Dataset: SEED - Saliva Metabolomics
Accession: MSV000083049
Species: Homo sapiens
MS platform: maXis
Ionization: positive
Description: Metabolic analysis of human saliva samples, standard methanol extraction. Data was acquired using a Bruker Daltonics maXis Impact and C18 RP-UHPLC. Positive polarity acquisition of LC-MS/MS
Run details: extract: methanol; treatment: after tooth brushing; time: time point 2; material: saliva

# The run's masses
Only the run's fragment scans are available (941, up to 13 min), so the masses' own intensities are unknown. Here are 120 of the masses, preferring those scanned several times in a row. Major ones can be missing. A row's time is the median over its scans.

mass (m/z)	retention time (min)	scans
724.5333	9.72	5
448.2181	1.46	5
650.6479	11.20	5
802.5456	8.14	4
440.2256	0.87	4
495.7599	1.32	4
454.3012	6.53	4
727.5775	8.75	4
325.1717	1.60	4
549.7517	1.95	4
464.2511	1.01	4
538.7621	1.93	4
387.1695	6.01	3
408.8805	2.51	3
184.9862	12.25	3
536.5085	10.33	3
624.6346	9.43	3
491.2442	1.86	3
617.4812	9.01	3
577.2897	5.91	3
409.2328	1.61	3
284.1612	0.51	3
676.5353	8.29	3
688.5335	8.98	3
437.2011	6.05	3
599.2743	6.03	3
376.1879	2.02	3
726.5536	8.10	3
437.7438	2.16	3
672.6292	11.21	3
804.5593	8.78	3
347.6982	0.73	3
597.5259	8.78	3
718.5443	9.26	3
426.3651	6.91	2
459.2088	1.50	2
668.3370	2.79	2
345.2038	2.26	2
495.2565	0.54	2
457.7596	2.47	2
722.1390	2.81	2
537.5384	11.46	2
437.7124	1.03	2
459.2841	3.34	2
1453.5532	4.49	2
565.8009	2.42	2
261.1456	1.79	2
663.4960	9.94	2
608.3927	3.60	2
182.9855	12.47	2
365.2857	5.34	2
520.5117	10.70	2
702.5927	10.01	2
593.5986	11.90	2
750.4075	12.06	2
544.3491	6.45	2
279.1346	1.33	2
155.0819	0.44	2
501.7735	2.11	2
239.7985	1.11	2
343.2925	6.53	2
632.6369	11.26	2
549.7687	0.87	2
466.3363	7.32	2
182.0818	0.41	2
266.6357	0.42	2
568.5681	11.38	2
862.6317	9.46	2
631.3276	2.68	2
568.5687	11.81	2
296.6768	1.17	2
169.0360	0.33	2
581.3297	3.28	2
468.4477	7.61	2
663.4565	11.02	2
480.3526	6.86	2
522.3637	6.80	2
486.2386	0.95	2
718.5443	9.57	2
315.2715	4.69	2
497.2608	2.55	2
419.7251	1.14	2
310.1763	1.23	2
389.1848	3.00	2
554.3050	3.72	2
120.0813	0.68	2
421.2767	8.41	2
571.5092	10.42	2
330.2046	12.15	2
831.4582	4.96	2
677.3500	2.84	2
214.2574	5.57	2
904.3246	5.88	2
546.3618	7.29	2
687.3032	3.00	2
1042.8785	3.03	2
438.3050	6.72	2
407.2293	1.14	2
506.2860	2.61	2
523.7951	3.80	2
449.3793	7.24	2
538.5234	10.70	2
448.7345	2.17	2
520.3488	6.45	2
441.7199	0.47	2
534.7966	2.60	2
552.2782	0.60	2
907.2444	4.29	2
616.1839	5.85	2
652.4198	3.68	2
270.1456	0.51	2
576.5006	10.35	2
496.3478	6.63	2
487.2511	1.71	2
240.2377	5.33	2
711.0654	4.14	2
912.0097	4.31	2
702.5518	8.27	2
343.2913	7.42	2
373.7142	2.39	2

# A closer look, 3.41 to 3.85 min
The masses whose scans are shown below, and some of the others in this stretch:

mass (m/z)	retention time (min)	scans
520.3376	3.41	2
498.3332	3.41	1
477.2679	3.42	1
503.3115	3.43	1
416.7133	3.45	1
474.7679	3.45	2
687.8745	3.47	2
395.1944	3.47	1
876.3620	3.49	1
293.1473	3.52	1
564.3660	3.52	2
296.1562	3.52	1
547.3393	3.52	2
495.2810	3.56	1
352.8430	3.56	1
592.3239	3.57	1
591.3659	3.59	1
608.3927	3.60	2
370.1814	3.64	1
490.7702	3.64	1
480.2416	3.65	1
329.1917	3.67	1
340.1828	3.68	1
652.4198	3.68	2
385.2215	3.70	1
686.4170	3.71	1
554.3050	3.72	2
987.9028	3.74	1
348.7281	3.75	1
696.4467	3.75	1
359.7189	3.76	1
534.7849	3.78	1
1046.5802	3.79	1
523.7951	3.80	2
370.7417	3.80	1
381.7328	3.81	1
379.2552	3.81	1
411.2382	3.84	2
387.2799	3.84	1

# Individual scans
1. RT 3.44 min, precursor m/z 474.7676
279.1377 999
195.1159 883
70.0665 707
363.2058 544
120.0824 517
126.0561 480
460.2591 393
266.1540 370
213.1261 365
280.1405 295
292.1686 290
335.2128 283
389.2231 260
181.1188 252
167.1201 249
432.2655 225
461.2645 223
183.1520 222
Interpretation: By mass alone: 167.1201 C9H15N2O+, 120.0824 C8H10N+, 70.0665 C4H8N+. Commonly read as 120.0824 (phenylalanine immonium), 70.0665 (proline immonium), though other structures fit. No confident formula. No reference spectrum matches.

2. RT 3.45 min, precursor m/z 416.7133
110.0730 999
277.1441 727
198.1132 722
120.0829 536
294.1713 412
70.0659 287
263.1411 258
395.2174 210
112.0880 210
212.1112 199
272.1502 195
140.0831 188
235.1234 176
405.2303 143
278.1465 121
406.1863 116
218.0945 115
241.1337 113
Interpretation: By mass alone: 70.0659 C4H8N+. Commonly read as 70.0659 (proline immonium), though other structures fit. No confident formula. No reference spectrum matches.

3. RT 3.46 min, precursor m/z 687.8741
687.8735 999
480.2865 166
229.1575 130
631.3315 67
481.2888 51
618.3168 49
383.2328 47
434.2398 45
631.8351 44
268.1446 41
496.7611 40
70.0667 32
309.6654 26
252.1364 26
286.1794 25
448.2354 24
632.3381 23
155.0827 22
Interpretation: By mass alone: 70.0667 C4H8N+. Commonly read as 70.0667 (proline immonium), though other structures fit. No confident formula. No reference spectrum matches.

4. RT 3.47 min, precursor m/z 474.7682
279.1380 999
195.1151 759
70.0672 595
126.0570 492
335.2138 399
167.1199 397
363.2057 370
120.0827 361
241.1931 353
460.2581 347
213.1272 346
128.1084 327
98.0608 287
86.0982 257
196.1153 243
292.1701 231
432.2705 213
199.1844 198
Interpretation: By mass alone: 167.1199 C9H15N2O+, 126.0570 C6H8NO2+, 120.0827 C8H10N+, 86.0982 C5H12N+. Commonly read as 120.0827 (phenylalanine immonium), 86.0982 (leucine or isoleucine immonium), though other structures fit. No confident formula. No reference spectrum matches.

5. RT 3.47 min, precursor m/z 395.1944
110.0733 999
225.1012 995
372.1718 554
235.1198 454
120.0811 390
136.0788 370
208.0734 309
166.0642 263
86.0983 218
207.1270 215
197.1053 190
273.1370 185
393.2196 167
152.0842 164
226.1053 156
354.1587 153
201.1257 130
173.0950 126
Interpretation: By mass alone: 86.0983 C5H12N+. Commonly read as 86.0983 (leucine or isoleucine immonium), though other structures fit. No confident formula. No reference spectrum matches.

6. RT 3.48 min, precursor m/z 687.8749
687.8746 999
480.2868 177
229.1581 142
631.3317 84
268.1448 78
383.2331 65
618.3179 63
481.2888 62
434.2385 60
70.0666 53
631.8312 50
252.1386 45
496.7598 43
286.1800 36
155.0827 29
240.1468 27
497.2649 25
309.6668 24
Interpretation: By mass alone: 70.0666 C4H8N+. Commonly read as 70.0666 (proline immonium), though other structures fit. No confident formula. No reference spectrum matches.

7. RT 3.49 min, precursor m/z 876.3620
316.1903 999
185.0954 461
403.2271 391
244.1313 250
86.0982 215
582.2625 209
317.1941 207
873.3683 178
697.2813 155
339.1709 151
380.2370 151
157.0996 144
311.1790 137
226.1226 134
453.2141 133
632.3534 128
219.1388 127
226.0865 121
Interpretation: By mass alone: 86.0982 C5H12N+. Commonly read as 86.0982 (leucine or isoleucine immonium), though other structures fit. No confident formula. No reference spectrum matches.

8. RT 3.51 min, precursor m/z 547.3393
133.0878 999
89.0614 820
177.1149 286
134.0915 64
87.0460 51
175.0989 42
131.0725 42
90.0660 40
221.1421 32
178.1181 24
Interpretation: Tentatively dodecaethylene glycol, OCCOCCOCCOCCOCCOCCOCCOCCOCCOCCOCCOCCO (C24H50O13, [M+H]+). (p = 0.69). Likely class: Organooxygen compounds.
Chance of each structure for C24H50O13 [M+H]+: dodecaethylene glycol, OCCOCCOCCOCCOCCOCCOCCOCCOCCOCCOCCOCCO 0.69 | not listed 0.31
Peaks: 175.0989 = C8H15O4+ | 133.0878 = C6H13O3+ | 89.0614 = C4H9O2+

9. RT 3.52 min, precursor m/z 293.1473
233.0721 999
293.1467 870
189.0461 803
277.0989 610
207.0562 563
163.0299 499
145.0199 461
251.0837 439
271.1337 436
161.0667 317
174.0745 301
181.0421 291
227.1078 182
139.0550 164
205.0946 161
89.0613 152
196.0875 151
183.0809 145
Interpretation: Reads as calcium adduct ion (CaC15H25O3+). (p = 0.55)

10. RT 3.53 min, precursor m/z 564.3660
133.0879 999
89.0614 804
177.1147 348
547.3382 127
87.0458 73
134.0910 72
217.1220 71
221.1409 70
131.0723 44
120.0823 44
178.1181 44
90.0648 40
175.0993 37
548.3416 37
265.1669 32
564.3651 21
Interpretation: Elutes with scan 8, and the two masses fit one molecule, C24H50O13, as [M+H]+ there and [M+NH4]+ here. That would make the ion C24H54NO13+.
Peaks: 564.3651 = C24H54NO13+ precursor | 547.3382 = C24H51O13+ | 221.1409 = C10H21O5+ | 217.1220 = C14H17O2+ | 133.0879 = C6H13O3+ | 131.0723 = C6H11O3+ | 89.0614 = C4H9O2+ | 87.0458 = C4H7O2+

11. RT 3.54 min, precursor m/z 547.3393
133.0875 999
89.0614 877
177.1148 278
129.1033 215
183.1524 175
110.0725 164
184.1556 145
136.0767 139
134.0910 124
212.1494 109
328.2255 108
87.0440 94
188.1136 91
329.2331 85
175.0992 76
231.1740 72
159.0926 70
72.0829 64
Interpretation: By mass alone: 89.0614 C4H9O2+, 87.0440 C4H7O2+. Commonly read as 89.0614 (polyethylene glycol unit), though other structures fit. No confident formula. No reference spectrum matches.

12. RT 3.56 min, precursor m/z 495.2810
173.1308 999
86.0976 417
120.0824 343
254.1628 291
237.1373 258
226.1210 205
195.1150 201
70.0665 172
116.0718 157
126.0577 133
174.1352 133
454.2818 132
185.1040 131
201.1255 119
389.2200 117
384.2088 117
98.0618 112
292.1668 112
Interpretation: By mass alone: 120.0824 C8H10N+, 116.0718 C5H10NO2+, 98.0618 C5H8NO+, 86.0976 C5H12N+, 70.0665 C4H8N+. Commonly read as 120.0824 (phenylalanine immonium), 86.0976 (leucine or isoleucine immonium), 70.0665 (proline immonium), though other structures fit. No confident formula. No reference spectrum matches.

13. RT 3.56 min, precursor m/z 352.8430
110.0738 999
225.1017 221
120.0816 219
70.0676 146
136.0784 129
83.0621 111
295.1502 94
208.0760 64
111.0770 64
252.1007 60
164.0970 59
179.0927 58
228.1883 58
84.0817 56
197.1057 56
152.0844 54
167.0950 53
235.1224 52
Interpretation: By mass alone: 120.0816 C8H10N+, 84.0817 C5H10N+, 83.0621 C4H7N2+. Commonly read as 120.0816 (phenylalanine immonium), though other structures fit. No confident formula. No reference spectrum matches.

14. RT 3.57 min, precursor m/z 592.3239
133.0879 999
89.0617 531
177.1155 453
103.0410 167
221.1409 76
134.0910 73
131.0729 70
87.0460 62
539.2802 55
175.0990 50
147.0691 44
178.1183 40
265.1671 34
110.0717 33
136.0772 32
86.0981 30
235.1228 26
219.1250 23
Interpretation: Tentative composition C24H50NO15+. (p = 0.64).
Peaks: 221.1409 = C10H21O5+ | 133.0879 = C6H13O3+

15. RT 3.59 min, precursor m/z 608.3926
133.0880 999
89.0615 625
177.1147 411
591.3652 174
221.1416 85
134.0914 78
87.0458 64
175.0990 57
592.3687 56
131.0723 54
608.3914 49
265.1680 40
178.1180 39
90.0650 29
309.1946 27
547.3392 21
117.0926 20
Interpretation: The ion is C26H58NO14+. (p = 1.00). Likely class: Organooxygen compounds.
Peaks: 608.3914 = C26H58NO14+ precursor | 591.3652 = C26H55O14+ | 265.1680 = C12H25O6+ | 175.0990 = C8H15O4+ | 133.0880 = C6H13O3+ | 131.0723 = C6H11O3+ | 89.0615 = C4H9O2+ | 87.0458 = C4H7O2+

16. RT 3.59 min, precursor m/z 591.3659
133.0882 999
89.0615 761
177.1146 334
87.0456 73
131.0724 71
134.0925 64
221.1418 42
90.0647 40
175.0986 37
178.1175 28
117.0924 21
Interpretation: The ion is C26H55O14+. (p = 0.96). Likely class: Organooxygen compounds. This scan alone may not settle the call.
Peaks: 177.1146 = C8H17O4+ | 89.0615 = C4H9O2+ | 87.0456 = C4H7O2+

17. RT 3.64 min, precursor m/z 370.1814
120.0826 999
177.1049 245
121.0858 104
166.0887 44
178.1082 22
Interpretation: Likely Phe-Gly-Phe, NC(Cc1ccccc1)C(=O)NCC(=O)NC(Cc1ccccc1)C(=O)O or a close isomer (C20H23N3O4, [M+H]+). (p = 0.75).
Peaks: 120.0826 = C8H10N+

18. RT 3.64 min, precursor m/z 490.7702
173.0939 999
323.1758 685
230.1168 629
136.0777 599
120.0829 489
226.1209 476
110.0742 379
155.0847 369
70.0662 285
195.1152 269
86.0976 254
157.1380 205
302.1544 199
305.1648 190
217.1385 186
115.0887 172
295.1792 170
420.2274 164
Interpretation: By mass alone: 136.0777 C8H10NO+, 86.0976 C5H12N+, 70.0662 C4H8N+. Commonly read as 136.0777 (tyrosine immonium), 86.0976 (leucine or isoleucine immonium), 70.0662 (proline immonium), though other structures fit. No confident formula. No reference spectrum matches.

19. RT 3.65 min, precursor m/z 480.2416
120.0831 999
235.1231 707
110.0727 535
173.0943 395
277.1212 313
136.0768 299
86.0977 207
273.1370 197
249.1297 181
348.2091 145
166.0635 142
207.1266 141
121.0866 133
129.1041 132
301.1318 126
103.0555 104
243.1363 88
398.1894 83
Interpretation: Tentative composition C28H34NO6+. This scan alone may not settle the call. (p = 0.74).
Peaks: 249.1297 = C18H17O+ | 136.0768 = C8H10NO+ | 103.0555 = C8H7+ | 86.0977 = C5H12N+

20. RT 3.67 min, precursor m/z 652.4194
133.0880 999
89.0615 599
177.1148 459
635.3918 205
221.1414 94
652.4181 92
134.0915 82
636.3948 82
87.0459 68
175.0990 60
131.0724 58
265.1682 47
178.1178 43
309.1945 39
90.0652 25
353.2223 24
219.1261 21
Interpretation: The ion is C28H62NO15+. (p = 1.00). Likely class: Organooxygen compounds.
Peaks: 652.4181 = C28H62NO15+ precursor | 635.3918 = C28H59O15+ | 221.1414 = C10H21O5+ | 175.0990 = C8H15O4+ | 133.0880 = C6H13O3+ | 89.0615 = C4H9O2+

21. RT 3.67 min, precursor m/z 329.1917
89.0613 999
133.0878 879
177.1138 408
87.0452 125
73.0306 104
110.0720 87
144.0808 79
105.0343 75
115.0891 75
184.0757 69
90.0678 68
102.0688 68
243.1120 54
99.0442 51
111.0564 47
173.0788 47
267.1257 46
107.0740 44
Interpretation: By mass alone: 89.0613 C4H9O2+, 87.0452 C4H7O2+. Commonly read as 89.0613 (polyethylene glycol unit), though other structures fit. No confident formula. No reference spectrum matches.

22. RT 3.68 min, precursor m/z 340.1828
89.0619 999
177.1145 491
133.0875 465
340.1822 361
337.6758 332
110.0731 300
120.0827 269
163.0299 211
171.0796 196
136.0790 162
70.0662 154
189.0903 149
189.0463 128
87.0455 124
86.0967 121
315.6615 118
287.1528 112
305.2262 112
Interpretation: By mass alone: 120.0827 C8H10N+, 87.0455 C4H7O2+, 86.0967 C5H12N+, 70.0662 C4H8N+. Commonly read as 120.0827 (phenylalanine immonium), 70.0662 (proline immonium), though other structures fit. No confident formula. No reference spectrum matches.

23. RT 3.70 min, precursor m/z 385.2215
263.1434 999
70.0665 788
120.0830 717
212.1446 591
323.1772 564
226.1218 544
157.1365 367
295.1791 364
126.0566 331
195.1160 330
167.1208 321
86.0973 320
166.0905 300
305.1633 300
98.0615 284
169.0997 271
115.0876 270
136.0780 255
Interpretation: By mass alone: 126.0566 C6H8NO2+, 115.0876 C5H11N2O+, 98.0615 C5H8NO+, 86.0973 C5H12N+, 70.0665 C4H8N+. Commonly read as 86.0973 (leucine or isoleucine immonium), 70.0665 (proline immonium), though other structures fit. No confident formula. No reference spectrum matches.

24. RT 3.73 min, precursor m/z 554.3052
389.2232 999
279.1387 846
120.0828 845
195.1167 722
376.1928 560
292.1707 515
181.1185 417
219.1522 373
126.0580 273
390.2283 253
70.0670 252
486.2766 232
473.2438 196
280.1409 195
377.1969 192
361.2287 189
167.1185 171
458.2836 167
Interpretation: No confident formula. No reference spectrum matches.

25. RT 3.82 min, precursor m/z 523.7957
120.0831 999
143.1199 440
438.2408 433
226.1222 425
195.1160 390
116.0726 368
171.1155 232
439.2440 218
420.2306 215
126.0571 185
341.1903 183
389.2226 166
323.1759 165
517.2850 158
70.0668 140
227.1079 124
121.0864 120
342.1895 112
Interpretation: By mass alone: 143.1199 C7H15N2O+, 116.0726 C5H10NO2+, 70.0668 C4H8N+. No confident formula. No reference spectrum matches.

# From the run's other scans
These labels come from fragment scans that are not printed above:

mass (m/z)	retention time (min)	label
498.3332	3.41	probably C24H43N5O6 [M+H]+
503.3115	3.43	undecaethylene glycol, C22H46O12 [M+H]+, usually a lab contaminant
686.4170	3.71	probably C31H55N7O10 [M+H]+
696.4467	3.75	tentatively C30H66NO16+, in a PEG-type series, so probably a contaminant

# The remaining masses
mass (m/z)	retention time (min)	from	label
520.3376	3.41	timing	probably [M+NH4]+ of the molecule that gives 503.3115 (undecaethylene glycol), usually a lab contaminant
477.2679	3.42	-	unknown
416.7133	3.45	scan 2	unknown
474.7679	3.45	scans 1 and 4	unknown
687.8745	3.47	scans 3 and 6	unknown
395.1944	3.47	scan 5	unknown
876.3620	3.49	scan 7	unknown
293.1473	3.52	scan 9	probably a calcium adduct ion
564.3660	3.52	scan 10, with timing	probably [M+NH4]+ of the molecule that gives 547.3393 (tentatively dodecaethylene glycol), usually a lab contaminant
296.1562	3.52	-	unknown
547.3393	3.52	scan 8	tentatively dodecaethylene glycol, C24H50O13 [M+H]+, usually a lab contaminant
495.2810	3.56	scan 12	unknown
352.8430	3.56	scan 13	unknown
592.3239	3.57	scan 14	tentatively C24H50NO15+
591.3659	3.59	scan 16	probably C26H55O14+, in a PEG-type series, so probably a contaminant
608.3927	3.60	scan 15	C26H58NO14+, in a PEG-type series, so probably a contaminant
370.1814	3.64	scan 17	likely Phe-Gly-Phe or an isomer, C20H23N3O4 [M+H]+
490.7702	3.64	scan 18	unknown
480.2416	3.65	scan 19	tentatively C28H34NO6+
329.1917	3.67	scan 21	unknown
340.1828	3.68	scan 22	unknown
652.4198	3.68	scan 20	C28H62NO15+, in a PEG-type series, so probably a contaminant
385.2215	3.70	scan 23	unknown
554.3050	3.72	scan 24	unknown
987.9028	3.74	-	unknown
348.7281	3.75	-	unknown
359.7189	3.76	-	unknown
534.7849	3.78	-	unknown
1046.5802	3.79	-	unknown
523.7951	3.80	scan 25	unknown
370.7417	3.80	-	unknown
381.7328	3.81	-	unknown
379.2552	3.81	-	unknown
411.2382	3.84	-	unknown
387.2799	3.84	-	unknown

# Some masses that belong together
- At 3.43 min, 2 masses probably come from one molecule, undecaethylene glycol (C22H46O12), usually a lab contaminant: 503.3115 [M+H]+ and 520.3376 [M+NH4]+.
- At 3.52 min, 2 masses probably come from one molecule, tentatively dodecaethylene glycol (C24H50O13), usually a lab contaminant: 547.3393 [M+H]+ and 564.3660 [M+NH4]+.